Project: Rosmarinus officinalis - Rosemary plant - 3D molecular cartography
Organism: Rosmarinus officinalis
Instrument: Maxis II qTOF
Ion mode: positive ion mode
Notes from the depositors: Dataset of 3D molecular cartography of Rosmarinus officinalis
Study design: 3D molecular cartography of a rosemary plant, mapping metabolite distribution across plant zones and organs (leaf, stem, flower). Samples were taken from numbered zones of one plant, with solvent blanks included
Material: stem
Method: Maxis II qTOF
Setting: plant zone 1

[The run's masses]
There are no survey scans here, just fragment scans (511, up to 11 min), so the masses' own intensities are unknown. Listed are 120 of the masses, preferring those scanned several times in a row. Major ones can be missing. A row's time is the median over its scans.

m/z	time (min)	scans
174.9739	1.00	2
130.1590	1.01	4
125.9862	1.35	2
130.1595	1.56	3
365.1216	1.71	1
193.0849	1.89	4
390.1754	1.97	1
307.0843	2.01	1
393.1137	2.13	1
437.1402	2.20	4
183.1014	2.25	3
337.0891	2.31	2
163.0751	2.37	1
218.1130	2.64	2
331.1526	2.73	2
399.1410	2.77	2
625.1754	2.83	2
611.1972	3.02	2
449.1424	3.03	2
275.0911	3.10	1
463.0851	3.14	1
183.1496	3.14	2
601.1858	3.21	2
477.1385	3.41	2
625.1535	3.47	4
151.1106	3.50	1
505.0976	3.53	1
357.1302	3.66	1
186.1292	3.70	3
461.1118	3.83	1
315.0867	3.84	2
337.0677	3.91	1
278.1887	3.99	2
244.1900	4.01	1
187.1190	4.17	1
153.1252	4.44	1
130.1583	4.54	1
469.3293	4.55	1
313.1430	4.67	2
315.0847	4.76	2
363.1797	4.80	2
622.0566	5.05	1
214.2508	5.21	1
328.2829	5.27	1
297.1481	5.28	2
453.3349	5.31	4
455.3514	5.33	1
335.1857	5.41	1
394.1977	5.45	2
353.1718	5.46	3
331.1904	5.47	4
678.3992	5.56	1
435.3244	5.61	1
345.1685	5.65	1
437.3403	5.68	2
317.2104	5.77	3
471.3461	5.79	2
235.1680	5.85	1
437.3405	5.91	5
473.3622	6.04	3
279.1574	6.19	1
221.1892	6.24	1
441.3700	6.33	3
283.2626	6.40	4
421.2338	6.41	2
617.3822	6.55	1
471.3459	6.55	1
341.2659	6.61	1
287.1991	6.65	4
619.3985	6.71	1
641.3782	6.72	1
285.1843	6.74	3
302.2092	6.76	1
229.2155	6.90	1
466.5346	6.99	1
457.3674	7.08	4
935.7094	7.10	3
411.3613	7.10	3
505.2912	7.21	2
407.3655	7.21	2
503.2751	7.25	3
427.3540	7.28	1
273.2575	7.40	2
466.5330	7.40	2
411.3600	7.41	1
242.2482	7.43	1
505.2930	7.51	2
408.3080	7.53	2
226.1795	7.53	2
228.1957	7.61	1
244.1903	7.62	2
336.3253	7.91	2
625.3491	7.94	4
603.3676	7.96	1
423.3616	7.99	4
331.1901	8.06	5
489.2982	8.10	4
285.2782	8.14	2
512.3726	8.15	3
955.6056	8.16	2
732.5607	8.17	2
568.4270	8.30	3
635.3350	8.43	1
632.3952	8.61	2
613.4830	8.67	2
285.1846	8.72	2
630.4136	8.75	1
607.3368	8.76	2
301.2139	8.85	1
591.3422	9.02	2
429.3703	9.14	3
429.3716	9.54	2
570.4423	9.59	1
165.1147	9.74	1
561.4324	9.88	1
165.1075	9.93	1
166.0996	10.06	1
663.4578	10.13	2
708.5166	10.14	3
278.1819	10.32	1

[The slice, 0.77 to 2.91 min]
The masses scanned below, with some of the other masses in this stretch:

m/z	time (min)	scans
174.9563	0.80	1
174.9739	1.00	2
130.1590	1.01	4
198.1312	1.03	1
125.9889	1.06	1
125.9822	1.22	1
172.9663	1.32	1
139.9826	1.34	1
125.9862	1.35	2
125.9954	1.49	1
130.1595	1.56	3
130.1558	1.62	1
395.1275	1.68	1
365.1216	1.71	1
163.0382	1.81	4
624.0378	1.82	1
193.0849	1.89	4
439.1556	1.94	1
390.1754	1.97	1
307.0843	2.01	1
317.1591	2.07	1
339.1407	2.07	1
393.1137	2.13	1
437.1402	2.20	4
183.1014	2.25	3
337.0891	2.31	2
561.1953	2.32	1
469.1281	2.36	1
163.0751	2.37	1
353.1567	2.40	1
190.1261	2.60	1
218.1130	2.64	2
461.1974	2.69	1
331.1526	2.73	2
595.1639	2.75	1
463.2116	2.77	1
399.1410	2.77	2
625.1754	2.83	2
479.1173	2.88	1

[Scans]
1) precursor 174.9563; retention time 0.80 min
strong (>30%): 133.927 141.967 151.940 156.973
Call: Reads as inorganic or metal-containing ion.

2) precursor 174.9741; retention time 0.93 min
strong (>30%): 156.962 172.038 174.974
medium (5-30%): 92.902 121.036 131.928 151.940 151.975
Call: Reads as inorganic or metal-containing ion.

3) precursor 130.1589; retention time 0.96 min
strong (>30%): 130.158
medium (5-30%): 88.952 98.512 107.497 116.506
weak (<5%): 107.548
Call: Tentative composition C8H20N+. This scan alone may not settle the call.

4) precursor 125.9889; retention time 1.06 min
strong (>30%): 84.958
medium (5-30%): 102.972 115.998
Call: Reads as inorganic or metal-containing ion. This scan alone may not settle the call.

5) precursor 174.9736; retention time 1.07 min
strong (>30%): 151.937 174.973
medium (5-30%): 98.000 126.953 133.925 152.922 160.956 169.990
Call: Reads as inorganic or metal-containing ion.

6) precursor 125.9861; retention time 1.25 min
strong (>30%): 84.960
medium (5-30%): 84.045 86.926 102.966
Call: Reads as inorganic or metal-containing ion.

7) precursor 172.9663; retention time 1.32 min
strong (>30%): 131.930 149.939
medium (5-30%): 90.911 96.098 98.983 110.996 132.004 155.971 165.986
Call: Reads as inorganic or metal-containing ion.

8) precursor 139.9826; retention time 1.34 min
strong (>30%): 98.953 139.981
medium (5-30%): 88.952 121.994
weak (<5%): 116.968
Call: Reads as inorganic or metal-containing ion.

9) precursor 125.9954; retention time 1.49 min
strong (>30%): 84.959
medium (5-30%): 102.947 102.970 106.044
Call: Reads as inorganic or metal-containing ion.

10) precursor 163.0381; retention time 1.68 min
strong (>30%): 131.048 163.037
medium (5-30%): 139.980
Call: Tentative composition C9H7O3+. This scan alone may not settle the call.

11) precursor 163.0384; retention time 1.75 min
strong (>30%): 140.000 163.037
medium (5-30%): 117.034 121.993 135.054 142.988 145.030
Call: Ion formula C9H7O3+; adduct and structure open. This scan alone may not settle the call.

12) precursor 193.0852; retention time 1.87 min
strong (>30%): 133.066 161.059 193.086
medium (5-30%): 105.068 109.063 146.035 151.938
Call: C11H13O3+; most likely C11H14O4 as [M+H-H2O]+. No structure assigned. Class: Phenols. This scan alone may not settle the call.
Assigned peaks:
  m/z 193.086 precursor
  m/z 161.059 C10H9O2+ (CH4O lost)

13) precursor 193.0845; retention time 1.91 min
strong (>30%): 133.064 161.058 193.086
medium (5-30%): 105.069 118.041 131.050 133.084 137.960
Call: Ion formula C11H13O3+; adduct and structure open. This scan alone may not settle the call.

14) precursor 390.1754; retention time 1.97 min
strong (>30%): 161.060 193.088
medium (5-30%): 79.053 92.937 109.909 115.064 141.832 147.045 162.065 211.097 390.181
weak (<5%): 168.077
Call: Ion formula C17H28NO9+; adduct and structure open.
Assigned peaks:
  m/z 193.088 C14H11N+•
  m/z 161.060 C10H9O2+
  m/z 79.053 C6H7+

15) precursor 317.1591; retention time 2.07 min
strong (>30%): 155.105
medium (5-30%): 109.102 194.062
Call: Tentative composition C15H25O7+.
Chance of each structure for C15H24O7 [M+H]+:
  0.35 10-Hydroxy-8-nor-2-fenchanone glucoside, CC1C(=O)C2(COC3OC(CO)C(O)C(O)C3O)CCC1C2
  0.11 Glucosyl (E)-2,6-Dimethyl-2,5-heptadienoate, CC(C)=CCC=C(C)C(=O)OC1OC(CO)C(O)C(O)C1O
  0.54 something else
Assigned peaks:
  m/z 155.105 C9H15O2+

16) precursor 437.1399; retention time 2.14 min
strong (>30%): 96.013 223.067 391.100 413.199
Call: Tentative composition C19H26NaO10+. This scan alone may not settle the call.

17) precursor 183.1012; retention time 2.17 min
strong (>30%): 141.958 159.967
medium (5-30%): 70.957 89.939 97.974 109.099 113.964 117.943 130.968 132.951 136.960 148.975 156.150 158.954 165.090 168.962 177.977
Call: Tentative composition C10H15O3+. The call may need more than this one scan. Some main peaks are unassigned, so the spectrum may be mixed.

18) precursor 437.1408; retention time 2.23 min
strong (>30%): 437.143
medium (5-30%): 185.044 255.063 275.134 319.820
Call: Tentative composition C19H26NaO10+.
Assigned peaks:
  m/z 437.143 precursor
  m/z 255.063 C13H12NaO4+
  m/z 185.044 C8H9O5+

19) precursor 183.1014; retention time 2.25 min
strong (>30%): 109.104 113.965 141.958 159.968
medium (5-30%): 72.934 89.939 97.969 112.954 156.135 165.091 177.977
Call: Tentative composition C10H15O3+. The call may need more than this one scan. Some main peaks are unassigned, so the spectrum may be mixed.

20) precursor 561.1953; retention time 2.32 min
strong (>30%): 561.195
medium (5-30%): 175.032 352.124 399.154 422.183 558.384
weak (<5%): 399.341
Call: Tentative composition C26H34NaO12+. This scan alone may not settle the call.

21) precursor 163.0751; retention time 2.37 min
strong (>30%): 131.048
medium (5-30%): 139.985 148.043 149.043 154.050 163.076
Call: C10H11O2+; most likely C10H10O2 as [M+H]+. No structure assigned.
Chance of each structure for C10H10O2 [M+H]+:
  0.34 Methylcinnamate, COC(=O)C=Cc1ccccc1
  0.03 2-methoxy-5H-chromene, COC1=CC=C2CC=CC=C2O1
  0.63 something else
Assigned peaks:
  m/z 163.076 precursor
  m/z 131.048 C9H7O+ (CH4O lost)

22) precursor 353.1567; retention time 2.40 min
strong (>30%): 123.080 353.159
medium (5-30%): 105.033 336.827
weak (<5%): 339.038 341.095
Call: Small ions: 123.080 C8H11O+. Ranked ion formulas (unconfirmed): C16H26NaO7+, score 0.22.

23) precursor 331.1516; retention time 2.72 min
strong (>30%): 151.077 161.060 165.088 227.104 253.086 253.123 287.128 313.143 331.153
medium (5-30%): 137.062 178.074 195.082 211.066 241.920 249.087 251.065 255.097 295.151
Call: Ion formula C19H23O5+; adduct and structure open. This scan alone may not settle the call. Some main peaks are unassigned, so the spectrum may be mixed.

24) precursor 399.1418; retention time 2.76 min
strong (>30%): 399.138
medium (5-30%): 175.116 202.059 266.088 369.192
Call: Tentative composition C20H24NaO7+. Another ion of the same compound would help confirm this.

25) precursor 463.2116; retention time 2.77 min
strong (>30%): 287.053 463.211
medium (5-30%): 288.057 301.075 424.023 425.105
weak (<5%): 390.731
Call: Unknown.

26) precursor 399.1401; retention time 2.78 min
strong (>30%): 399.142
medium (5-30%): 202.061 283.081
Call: Tentative composition C20H24NaO7+. Another ion of the same compound would help confirm this.
Assigned peaks:
  m/z 399.142 precursor
  m/z 283.081 C13H15O7+
  m/z 202.061 C10H11NaO3+•

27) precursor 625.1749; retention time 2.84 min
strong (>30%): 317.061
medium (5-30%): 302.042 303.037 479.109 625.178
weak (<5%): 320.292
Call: Ion formula C28H33O16+; adduct and structure open. Class: Flavonoids.
Assigned peaks:
  m/z 625.178 precursor
  m/z 302.042 C15H10O7+•

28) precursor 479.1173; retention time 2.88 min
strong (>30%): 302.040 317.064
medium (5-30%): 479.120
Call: Ion formula C22H23O12+; adduct and structure open.
Assigned peaks:
  m/z 479.120 precursor
  m/z 317.064 C16H13O7+
  m/z 302.040 C15H10O7+•

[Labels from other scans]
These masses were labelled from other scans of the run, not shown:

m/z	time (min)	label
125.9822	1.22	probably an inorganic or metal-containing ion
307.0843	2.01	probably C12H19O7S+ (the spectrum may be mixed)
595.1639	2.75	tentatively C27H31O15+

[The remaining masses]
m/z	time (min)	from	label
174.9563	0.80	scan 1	probably an inorganic or metal-containing ion
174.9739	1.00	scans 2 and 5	probably an inorganic or metal-containing ion
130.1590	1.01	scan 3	tentatively C8H20N+
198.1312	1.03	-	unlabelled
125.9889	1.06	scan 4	probably an inorganic or metal-containing ion
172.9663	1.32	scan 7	probably an inorganic or metal-containing ion
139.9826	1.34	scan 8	probably an inorganic or metal-containing ion
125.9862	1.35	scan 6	probably an inorganic or metal-containing ion
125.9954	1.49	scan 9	probably an inorganic or metal-containing ion
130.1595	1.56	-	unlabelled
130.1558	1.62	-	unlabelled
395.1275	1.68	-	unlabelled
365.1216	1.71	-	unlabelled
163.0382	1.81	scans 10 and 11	tentatively C9H7O3+
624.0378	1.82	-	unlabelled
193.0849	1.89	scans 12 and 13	probably C11H14O4 [M+H-H2O]+
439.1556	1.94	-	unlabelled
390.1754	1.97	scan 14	C17H28NO9+
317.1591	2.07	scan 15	tentatively C15H25O7+
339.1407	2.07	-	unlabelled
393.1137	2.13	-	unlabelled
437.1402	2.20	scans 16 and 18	tentatively C19H26NaO10+
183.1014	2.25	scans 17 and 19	tentatively C10H15O3+ (the spectrum may be mixed)
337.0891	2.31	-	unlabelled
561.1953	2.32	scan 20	tentatively C26H34NaO12+
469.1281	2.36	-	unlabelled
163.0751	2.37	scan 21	probably C10H10O2 [M+H]+
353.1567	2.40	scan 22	unlabelled
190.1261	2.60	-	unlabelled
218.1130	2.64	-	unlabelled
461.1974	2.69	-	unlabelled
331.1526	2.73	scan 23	probably C19H23O5+ (the spectrum may be mixed)
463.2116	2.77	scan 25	unlabelled
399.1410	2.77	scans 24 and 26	tentatively C20H24NaO7+
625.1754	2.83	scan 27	C28H33O16+
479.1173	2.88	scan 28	C22H23O12+